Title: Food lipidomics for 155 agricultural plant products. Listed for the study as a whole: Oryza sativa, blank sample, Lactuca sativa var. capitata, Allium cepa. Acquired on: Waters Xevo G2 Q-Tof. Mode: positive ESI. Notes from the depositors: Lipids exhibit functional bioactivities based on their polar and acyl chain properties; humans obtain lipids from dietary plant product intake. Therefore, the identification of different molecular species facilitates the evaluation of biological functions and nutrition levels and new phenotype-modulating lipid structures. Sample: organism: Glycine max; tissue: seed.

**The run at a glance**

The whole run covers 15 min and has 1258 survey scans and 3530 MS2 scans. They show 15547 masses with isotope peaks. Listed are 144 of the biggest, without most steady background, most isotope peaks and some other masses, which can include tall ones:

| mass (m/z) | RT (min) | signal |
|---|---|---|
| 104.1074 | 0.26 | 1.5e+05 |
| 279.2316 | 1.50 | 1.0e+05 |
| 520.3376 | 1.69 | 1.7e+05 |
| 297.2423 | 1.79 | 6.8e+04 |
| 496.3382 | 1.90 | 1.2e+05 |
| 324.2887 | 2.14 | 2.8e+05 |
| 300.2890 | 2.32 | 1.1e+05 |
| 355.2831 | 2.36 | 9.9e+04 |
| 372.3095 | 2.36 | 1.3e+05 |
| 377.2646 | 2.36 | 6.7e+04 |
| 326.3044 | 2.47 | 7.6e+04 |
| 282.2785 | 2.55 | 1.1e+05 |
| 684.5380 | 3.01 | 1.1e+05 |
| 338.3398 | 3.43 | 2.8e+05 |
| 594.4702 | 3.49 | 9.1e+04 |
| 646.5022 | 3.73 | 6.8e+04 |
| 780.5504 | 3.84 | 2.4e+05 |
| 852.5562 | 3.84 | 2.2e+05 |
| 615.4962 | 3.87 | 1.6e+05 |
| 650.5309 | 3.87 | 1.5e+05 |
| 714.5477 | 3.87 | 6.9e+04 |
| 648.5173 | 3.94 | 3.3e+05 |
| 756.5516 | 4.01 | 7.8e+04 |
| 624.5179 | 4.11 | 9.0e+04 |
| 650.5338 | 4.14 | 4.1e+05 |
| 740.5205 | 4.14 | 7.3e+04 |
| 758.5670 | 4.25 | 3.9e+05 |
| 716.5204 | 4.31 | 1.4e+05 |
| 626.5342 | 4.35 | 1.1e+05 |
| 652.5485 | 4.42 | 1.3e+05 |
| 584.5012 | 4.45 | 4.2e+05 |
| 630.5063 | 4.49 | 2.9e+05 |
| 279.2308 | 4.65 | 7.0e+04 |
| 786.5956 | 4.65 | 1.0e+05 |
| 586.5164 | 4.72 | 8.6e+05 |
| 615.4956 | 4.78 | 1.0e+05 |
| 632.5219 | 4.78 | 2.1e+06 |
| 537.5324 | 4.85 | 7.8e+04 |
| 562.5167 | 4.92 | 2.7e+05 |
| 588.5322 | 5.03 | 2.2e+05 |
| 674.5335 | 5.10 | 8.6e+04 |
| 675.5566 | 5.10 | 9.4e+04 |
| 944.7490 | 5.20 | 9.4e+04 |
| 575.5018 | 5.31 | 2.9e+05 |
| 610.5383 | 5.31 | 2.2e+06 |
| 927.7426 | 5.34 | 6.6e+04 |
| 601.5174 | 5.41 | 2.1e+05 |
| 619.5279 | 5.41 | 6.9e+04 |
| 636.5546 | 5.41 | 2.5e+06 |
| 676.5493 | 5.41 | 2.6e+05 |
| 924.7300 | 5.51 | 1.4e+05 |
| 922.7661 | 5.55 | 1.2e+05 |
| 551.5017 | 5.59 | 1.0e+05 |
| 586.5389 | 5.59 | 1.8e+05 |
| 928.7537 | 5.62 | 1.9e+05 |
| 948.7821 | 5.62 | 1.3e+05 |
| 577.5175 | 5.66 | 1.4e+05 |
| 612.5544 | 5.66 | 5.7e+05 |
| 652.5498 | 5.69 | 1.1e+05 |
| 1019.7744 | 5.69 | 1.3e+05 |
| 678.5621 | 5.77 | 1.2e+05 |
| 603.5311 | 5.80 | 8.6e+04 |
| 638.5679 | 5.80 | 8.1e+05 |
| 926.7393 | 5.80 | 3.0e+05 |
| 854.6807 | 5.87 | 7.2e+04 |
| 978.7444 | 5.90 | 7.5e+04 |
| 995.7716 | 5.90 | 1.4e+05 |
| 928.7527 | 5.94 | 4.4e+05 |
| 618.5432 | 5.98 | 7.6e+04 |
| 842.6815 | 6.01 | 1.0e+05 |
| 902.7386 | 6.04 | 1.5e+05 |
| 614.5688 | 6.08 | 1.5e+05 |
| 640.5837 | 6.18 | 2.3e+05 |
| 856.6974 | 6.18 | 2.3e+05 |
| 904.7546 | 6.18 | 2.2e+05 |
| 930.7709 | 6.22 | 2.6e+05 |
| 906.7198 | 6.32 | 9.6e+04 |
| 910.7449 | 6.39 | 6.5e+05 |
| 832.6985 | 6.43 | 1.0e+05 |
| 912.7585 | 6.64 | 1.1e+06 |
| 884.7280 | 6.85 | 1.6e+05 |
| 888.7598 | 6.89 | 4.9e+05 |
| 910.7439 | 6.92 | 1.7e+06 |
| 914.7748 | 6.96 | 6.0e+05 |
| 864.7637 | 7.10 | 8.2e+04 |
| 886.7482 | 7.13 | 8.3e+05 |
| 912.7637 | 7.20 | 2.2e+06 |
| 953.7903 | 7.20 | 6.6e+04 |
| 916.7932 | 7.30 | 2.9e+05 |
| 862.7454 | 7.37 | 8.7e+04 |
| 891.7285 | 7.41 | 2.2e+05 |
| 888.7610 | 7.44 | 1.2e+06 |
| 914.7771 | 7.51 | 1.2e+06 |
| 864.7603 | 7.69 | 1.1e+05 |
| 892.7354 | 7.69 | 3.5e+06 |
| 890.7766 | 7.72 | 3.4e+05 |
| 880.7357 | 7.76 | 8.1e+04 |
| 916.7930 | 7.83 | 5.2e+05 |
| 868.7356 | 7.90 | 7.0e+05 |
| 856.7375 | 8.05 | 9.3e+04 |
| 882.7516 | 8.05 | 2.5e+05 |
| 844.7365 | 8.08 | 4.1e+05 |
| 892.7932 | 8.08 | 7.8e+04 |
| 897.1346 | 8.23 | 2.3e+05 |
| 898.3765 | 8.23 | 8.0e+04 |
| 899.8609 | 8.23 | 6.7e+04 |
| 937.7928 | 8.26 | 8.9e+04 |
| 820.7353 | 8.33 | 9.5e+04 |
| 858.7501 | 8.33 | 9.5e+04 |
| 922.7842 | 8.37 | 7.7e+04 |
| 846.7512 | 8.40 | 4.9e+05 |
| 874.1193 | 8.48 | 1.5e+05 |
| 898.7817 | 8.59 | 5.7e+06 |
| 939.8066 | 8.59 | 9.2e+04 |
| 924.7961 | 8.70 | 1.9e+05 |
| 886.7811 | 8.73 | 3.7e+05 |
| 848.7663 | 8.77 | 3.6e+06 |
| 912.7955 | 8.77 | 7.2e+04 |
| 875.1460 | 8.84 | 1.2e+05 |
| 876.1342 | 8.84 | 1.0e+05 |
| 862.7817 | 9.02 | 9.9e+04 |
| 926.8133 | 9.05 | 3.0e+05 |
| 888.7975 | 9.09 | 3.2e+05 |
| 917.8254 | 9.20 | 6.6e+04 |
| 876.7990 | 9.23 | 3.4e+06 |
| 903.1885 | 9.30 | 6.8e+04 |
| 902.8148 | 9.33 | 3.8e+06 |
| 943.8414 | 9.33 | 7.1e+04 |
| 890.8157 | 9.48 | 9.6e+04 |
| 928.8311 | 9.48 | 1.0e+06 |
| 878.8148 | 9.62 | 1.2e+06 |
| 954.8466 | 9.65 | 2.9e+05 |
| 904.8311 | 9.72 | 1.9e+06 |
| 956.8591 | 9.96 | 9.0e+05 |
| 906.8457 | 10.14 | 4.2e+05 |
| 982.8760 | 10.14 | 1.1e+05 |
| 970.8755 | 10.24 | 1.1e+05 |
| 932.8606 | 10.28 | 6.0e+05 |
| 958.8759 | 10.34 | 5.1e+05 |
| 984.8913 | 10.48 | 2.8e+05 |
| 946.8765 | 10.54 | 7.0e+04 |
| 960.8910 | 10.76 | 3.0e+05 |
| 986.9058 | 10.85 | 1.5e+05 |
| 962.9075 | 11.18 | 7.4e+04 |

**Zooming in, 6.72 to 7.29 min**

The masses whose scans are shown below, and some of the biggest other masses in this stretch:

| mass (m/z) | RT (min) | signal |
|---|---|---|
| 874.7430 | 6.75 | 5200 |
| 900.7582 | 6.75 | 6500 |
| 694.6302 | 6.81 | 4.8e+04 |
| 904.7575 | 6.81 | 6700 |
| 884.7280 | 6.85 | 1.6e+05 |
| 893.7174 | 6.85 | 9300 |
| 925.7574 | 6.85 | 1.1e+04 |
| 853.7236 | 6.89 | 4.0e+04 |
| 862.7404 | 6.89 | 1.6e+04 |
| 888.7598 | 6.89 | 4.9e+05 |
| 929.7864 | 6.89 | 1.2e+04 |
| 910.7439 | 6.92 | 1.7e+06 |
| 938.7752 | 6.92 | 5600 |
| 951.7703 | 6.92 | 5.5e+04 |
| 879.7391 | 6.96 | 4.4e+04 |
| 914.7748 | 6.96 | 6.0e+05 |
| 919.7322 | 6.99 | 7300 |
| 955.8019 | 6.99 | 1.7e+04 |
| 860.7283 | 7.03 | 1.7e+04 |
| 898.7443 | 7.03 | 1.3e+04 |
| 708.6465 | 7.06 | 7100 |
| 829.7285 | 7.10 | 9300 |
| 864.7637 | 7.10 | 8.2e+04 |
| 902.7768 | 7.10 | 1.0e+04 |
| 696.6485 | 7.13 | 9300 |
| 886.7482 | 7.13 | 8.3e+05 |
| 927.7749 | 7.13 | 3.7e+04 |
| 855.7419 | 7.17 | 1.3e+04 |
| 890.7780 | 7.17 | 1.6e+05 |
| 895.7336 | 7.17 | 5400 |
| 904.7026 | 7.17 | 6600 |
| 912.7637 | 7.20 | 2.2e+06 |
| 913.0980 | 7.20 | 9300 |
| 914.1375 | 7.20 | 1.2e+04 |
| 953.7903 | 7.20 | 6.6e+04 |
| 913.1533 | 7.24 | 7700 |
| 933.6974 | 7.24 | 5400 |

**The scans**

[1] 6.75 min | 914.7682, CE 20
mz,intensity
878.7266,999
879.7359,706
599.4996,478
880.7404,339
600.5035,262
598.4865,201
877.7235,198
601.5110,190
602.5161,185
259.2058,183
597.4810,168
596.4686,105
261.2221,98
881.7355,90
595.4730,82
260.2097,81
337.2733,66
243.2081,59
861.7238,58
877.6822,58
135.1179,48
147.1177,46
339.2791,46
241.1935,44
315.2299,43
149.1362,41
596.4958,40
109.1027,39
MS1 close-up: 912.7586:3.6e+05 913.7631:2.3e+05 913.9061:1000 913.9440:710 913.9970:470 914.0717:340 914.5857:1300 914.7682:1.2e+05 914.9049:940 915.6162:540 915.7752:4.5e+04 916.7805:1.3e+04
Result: The ion is C57H102NO7+. (p = 0.94) Likely class: Glycerolipids. What was isolated is the M+2 isotope of that ion.

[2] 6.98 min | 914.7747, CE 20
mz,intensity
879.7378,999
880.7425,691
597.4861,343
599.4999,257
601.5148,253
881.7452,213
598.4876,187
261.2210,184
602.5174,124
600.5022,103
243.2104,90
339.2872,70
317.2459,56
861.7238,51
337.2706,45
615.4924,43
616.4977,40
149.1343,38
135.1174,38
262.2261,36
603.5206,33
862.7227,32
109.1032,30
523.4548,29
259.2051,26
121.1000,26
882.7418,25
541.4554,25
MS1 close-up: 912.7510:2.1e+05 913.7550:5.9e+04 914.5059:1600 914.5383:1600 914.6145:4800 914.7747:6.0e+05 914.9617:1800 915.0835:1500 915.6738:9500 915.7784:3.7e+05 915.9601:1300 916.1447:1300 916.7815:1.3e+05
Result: The ion is C57H104NO7+. (p = 0.98). Likely class: Glycerolipids.
Annotated peaks: 243.2104 = C18H27+; 261.2210 = C18H29O+; 317.2459 = C21H33O2+; 597.4861 = C39H65O4+; 599.4999 = C39H67O4+; 880.7425 = C56H98NO6+

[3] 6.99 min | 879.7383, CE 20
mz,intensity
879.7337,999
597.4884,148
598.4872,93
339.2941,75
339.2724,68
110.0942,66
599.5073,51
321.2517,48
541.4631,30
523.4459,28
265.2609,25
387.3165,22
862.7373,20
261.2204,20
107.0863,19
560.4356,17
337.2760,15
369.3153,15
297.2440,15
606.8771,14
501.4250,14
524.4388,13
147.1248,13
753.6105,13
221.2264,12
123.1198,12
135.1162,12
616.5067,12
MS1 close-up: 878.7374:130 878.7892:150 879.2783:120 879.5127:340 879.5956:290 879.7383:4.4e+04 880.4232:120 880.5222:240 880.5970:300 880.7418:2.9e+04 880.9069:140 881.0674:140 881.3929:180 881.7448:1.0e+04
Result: Elutes with scan 2, and the two masses fit one molecule, C57H100O7, as [M+NH4]+ there and [M+H-H2O]+ here. From this scan alone: By mass alone: 147.1248 C5H15N4O+, 107.0863 C8H11+.

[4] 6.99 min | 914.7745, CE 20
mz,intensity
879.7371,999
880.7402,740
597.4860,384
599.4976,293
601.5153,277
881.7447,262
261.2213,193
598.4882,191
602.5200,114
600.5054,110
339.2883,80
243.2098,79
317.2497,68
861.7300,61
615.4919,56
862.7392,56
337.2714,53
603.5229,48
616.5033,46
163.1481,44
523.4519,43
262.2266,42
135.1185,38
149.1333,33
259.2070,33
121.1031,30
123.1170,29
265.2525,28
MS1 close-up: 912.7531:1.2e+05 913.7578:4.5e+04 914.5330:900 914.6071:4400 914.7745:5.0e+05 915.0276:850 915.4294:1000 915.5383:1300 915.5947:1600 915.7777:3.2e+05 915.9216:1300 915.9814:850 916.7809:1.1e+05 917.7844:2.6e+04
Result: The ion is C57H104NO7+.

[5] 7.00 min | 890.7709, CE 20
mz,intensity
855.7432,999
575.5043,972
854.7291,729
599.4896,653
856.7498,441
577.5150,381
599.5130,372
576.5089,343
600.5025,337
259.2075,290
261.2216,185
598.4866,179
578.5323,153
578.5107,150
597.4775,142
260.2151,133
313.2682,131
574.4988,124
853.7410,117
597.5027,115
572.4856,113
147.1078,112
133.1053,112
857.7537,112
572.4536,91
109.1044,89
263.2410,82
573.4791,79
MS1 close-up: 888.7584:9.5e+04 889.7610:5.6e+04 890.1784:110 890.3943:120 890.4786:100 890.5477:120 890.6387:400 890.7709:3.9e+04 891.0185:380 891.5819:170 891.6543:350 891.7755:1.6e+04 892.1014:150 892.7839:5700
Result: The ion is C55H104NO7+. (p = 0.96). Likely class: Glycerolipids. This scan alone may not settle the call.
Annotated peaks: 260.2151 = C18H28O+•; 261.2216 = C18H29O+; 572.4536 = C32H62NO7+; 572.4856 = C33H66NO6+; 574.4988 = C37H66O4+•; 575.5043 = C37H67O4+; 578.5107 = C36H68NO4+; 599.4896 = C35H67O7+; 855.7432 = C55H99O6+ (H2O + NH3 lost); 856.7498 = C55H100O6+•

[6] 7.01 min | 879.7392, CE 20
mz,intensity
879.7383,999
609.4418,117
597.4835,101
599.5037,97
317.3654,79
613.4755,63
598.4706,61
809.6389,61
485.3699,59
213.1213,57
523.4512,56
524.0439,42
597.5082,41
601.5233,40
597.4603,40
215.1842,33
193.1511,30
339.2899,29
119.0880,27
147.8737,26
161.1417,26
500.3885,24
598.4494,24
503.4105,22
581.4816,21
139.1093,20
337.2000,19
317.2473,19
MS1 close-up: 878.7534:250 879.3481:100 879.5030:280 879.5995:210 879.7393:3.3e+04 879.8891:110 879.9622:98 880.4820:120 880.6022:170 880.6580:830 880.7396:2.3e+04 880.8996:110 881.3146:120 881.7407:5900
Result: Comes out with scan 2, and together they fit one molecule, C57H100O7, as [M+NH4]+ there and [M+H-H2O]+ here. The ion is then C57H99O6+.

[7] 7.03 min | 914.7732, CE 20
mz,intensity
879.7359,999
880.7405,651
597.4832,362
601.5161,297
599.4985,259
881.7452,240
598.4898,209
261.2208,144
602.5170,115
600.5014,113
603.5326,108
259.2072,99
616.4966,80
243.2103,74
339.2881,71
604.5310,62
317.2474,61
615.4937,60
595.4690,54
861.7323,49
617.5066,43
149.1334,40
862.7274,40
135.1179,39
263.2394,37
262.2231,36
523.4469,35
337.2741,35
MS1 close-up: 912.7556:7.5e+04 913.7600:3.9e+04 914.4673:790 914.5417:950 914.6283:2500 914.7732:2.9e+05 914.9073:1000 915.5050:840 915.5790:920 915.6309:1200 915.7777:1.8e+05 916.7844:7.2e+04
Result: The ion is C57H104NO7+.

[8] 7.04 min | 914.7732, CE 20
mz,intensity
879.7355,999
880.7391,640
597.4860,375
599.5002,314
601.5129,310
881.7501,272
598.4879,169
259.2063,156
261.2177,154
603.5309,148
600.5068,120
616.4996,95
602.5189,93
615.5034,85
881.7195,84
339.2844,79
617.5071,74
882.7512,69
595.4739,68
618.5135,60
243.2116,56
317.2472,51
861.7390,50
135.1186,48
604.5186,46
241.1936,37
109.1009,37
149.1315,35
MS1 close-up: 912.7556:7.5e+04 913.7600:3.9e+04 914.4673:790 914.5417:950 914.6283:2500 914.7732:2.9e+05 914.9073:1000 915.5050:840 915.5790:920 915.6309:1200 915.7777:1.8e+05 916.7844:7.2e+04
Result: The ion is C57H104NO7+.

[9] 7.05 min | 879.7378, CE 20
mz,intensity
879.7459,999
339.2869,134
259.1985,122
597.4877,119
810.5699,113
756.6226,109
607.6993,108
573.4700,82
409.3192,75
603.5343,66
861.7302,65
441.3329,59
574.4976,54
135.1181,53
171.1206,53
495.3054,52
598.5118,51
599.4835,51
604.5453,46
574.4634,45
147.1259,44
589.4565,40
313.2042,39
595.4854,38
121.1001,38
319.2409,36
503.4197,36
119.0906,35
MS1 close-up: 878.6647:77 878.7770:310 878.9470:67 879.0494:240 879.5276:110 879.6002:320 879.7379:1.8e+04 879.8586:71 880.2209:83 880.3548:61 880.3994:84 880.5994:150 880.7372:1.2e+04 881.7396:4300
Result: Elutes with scan 2, and together they fit one molecule, C57H100O7, as [M+NH4]+ there and [M+H-H2O]+ here. That would make the ion C57H99O6+.

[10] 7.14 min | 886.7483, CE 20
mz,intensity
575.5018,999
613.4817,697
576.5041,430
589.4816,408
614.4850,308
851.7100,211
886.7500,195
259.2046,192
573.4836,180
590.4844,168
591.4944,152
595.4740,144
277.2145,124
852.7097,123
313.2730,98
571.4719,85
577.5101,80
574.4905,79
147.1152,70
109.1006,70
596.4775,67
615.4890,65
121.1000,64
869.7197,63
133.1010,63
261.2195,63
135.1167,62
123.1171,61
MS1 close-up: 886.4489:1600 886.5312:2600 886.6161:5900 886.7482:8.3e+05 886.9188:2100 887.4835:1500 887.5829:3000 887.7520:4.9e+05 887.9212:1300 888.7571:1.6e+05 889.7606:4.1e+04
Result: C55H100NO7+; most likely C55H96O7 as [M+NH4]+. No structure assigned. (p = 0.99). Likely class: Glycerolipids.
Annotated peaks: 109.1006 = C8H13+; 133.1010 = C10H13+; 259.2046 = C18H27O+; 313.2730 = C19H37O3+; 571.4719 = C37H63O4+; 575.5018 = C37H67O4+; 589.4816 = C37H65O5+; 613.4817 = C39H65O5+; 851.7100 = C55H95O6+ (H2O + NH3 lost); 852.7097 = C54H94NO6+; 869.7197 = C55H97O7+ (NH3 lost); 886.7500 = C55H100NO7+ precursor

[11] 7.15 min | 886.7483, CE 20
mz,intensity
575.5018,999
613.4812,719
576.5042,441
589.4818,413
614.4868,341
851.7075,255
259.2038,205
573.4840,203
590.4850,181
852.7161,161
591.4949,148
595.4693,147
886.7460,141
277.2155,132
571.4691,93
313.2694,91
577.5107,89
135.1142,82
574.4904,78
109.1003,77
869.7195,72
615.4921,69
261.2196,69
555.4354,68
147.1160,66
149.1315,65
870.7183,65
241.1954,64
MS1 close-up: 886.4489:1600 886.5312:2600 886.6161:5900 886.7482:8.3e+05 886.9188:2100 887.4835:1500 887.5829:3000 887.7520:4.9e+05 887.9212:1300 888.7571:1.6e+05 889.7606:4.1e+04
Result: C55H100NO7+; most likely C55H96O7 as [M+NH4]+. No structure assigned. (p = 0.99). Likely class: Glycerolipids.
Annotated peaks: 109.1003 = C8H13+; 147.1160 = C11H15+; 149.1315 = C11H17+; 241.1954 = C18H25+; 277.2155 = C18H29O2+; 571.4691 = C37H63O4+; 575.5018 = C37H67O4+; 589.4818 = C37H65O5+; 591.4949 = C37H67O5+; 613.4812 = C39H65O5+; 851.7075 = C55H95O6+ (H2O + NH3 lost); 852.7161 = C55H96O6+•; 869.7195 = C55H97O7+ (NH3 lost); 870.7183 = C54H96NO7+ (CH4 lost); 886.7460 = C55H100NO7+ precursor

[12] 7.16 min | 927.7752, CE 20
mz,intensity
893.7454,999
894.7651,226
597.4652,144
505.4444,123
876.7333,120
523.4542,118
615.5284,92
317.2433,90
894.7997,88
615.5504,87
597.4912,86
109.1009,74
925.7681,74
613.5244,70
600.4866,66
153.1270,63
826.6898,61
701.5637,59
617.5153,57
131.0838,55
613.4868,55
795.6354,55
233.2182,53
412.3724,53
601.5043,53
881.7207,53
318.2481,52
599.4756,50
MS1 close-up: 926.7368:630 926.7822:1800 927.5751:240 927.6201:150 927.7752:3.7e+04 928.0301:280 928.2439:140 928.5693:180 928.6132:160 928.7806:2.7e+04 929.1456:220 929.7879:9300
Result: The ion is C57H103N2O7+. Another ion of the same compound would help confirm this. (p = 0.93).
Annotated peaks: 109.1009 = C8H13+; 153.1270 = C10H17O+; 317.2433 = C16H33N2O4+; 505.4444 = C29H61O6+; 523.4542 = C36H59O2+; 597.4652 = C37H61N2O4+; 597.4912 = C39H65O4+; 601.5043 = C35H69O7+; 615.5284 = C35H71N2O6+; 617.5153 = C39H69O5+; 826.6898 = C52H92NO6+; 876.7333 = C56H96N2O5+•; 881.7207 = C56H97O7+ (CH6N2 lost); 893.7454 = C57H99NO6+•

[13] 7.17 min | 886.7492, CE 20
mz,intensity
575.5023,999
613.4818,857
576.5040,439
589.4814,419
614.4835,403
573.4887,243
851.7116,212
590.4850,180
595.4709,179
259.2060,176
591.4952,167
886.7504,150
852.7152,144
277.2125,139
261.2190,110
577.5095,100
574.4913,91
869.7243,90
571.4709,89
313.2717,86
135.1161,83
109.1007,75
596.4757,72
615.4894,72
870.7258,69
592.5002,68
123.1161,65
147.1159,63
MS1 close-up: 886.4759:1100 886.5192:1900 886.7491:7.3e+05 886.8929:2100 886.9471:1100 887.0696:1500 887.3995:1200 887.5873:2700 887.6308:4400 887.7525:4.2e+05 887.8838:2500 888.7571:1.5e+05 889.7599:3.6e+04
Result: C55H100NO7+; most likely C55H96O7 as [M+NH4]+. No structure assigned. (p = 0.99). Likely class: Glycerolipids.
Annotated peaks: 109.1007 = C8H13+; 147.1159 = C11H15+; 259.2060 = C18H27O+; 571.4709 = C37H63O4+; 573.4887 = C37H65O4+; 575.5023 = C37H67O4+; 589.4814 = C37H65O5+; 591.4952 = C37H67O5+; 613.4818 = C39H65O5+; 851.7116 = C55H95O6+ (H2O + NH3 lost); 852.7152 = C55H96O6+•; 869.7243 = C55H97O7+ (NH3 lost); 886.7504 = C55H100NO7+ precursor

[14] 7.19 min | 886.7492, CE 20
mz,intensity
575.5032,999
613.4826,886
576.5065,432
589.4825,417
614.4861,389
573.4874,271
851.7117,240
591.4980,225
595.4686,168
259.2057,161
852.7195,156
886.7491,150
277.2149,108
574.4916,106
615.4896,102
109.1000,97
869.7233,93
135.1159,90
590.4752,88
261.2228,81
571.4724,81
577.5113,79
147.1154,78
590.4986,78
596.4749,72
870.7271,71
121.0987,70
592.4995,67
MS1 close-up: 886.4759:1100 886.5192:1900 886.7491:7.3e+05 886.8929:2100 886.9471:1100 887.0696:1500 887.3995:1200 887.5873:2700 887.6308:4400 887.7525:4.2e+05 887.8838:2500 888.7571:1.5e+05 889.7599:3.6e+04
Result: C55H100NO7+; most likely C55H96O7 as [M+NH4]+. No structure assigned. (p = 0.99). Likely class: Glycerolipids.
Annotated peaks: 259.2057 = C18H27O+; 261.2228 = C18H29O+; 277.2149 = C18H29O2+; 571.4724 = C37H63O4+; 573.4874 = C37H65O4+; 575.5032 = C37H67O4+; 589.4825 = C37H65O5+; 590.4752 = C36H64NO5+; 590.4986 = C33H68NO7+; 591.4980 = C37H67O5+; 613.4826 = C39H65O5+; 851.7117 = C55H95O6+ (H2O + NH3 lost); 852.7195 = C55H96O6+•; 869.7233 = C55H97O7+ (NH3 lost); 886.7491 = C55H100NO7+ precursor

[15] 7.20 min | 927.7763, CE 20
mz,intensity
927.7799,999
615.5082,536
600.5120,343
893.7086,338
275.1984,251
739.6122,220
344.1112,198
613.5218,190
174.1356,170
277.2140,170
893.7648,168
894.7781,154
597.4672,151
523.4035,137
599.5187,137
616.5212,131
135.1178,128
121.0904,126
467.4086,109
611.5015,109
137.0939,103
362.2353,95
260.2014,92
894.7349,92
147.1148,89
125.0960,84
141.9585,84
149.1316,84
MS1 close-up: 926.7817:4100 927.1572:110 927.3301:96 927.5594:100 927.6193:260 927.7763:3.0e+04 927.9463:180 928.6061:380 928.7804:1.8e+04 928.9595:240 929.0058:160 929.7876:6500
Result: The ion is C57H103N2O7+. Another ion of the same compound would help confirm this. (p = 0.95).
Annotated peaks: 125.0960 = C8H13O+; 149.1316 = C11H17+; 260.2014 = C17H26NO+; 344.1112 = C18H18NO6+; 362.2353 = C24H30N2O+•; 467.4086 = C29H55O4+; 523.4035 = C34H53NO3+•; 600.5120 = C39H68O4+•; 613.5218 = C40H69O4+; 615.5082 = C38H67N2O4+; 616.5212 = C38H68N2O4+•; 739.6122 = C47H81NO5+•; 894.7349 = C57H98O7+•; 927.7799 = C57H103N2O7+ precursor

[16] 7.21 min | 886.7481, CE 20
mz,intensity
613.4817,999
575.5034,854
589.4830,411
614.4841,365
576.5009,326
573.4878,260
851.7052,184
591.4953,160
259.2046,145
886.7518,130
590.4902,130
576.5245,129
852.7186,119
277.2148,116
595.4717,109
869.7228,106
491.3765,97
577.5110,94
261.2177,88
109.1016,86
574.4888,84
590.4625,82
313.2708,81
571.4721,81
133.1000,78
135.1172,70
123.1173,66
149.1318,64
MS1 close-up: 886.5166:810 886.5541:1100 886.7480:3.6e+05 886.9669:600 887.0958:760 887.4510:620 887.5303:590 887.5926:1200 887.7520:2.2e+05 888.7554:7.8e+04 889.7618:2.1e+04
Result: The ion is C55H100NO7+. (p = 0.99). Likely class: Glycerolipids.
Annotated peaks: 109.1016 = C8H13+; 149.1318 = C11H17+; 259.2046 = C18H27O+; 277.2148 = C18H29O2+; 571.4721 = C37H63O4+; 573.4878 = C37H65O4+; 575.5034 = C37H67O4+; 576.5009 = C36H66NO4+; 576.5245 = C41H68O+•; 589.4830 = C37H65O5+; 590.4902 = C37H66O5+•; 591.4953 = C37H67O5+; 613.4817 = C39H65O5+; 852.7186 = C55H96O6+•; 869.7228 = C55H97O7+ (NH3 lost); 886.7518 = C55H100NO7+ precursor

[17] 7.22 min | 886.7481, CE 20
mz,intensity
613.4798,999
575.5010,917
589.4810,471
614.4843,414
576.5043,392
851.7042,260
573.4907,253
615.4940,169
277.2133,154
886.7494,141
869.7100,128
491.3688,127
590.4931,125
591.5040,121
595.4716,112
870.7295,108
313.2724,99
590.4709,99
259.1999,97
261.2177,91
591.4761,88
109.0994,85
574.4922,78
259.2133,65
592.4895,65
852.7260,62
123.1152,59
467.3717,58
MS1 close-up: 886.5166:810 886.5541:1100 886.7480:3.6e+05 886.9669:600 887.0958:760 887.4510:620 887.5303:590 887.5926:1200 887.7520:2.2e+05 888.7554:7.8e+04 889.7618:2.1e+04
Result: The ion is C55H100NO7+. (p = 0.99). Likely class: Glycerolipids.
Annotated peaks: 313.2724 = C19H37O3+; 467.3717 = C28H51O5+; 573.4907 = C37H65O4+; 575.5010 = C37H67O4+; 589.4810 = C37H65O5+; 590.4931 = C37H66O5+•; 613.4798 = C39H65O5+; 870.7295 = C55H98O7+•; 886.7494 = C55H100NO7+ precursor

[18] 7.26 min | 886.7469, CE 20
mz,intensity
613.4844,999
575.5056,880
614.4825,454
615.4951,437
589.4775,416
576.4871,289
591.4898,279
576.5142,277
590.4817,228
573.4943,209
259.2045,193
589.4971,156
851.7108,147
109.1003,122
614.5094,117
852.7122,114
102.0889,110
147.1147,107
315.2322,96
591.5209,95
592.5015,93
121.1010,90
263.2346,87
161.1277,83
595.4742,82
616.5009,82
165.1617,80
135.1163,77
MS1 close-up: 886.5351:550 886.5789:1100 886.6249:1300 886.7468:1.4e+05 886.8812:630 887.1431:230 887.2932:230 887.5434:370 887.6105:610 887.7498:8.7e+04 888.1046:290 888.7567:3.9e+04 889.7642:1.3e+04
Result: The ion is C55H100NO7+. (p = 0.99). Likely class: Glycerolipids.
Annotated peaks: 109.1003 = C8H13+; 259.2045 = C18H27O+; 315.2322 = C21H31O2+; 575.5056 = C37H67O4+; 576.5142 = C37H68O4+•; 590.4817 = C36H64NO5+; 591.5209 = C34H71O7+; 613.4844 = C39H65O5+; 615.4951 = C39H67O5+; 851.7108 = C55H95O6+ (H2O + NH3 lost); 852.7122 = C54H94NO6+

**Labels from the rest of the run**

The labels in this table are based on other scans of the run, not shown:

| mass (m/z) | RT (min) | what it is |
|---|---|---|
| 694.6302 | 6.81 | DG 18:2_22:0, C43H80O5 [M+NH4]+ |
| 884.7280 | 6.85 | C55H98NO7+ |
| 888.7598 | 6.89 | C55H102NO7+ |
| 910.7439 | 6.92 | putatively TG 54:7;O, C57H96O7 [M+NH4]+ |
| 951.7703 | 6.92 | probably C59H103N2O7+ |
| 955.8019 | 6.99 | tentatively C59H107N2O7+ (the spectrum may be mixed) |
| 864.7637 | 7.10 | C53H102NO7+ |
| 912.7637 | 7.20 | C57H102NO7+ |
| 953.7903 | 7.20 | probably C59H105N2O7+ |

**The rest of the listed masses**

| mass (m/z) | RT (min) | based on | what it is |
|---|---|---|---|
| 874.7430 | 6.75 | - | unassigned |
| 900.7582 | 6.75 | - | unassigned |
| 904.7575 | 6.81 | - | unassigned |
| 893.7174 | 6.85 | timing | probably [M+Na]+ of the molecule that gives 888.7598 (C55H98O7) |
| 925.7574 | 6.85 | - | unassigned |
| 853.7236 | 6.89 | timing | probably [M+H-H2O]+ of the molecule that gives 888.7598 (C55H98O7) |
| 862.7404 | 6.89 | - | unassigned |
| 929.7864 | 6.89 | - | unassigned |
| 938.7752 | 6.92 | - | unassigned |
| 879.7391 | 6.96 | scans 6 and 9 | tentatively C57H99O6+ |
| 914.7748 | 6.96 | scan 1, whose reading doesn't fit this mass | unassigned |
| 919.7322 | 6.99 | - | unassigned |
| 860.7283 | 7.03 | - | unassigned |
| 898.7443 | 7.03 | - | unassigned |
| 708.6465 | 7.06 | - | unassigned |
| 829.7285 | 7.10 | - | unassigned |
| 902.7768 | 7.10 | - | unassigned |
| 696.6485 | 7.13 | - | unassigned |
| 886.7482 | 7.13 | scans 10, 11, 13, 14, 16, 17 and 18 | probably C55H96O7 [M+NH4]+ |
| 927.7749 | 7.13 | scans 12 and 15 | probably C57H103N2O7+ |
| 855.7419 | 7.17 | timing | probably [M+H-H2O]+ of the molecule that gives 890.7780 (C55H100O7) |
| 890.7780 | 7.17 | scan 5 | probably C55H104NO7+, which with 895.7336 and 855.7419 fits [M+NH4]+ of C55H100O7 |
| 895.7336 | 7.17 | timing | probably [M+Na]+ of the molecule that gives 890.7780 (C55H100O7) |
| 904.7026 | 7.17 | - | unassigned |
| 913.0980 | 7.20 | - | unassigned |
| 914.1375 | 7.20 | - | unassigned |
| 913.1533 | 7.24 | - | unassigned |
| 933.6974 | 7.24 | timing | probably [M+K]+ of the molecule that gives 912.7637 (C57H98O7) |

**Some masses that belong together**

- At 6.89 min, 3 masses probably come from one molecule, C55H98O7: 888.7598 [M+NH4]+, 893.7174 [M+Na]+ and 853.7236 [M+H-H2O]+.
- At 7.17 min, 3 masses probably come from one molecule, C55H100O7: 890.7780 [M+NH4]+, 895.7336 [M+Na]+ and 855.7419 [M+H-H2O]+.
- At 7.20 min, 2 masses probably come from one molecule, C57H98O7: 912.7637 [M+NH4]+ and 933.6974 [M+K]+.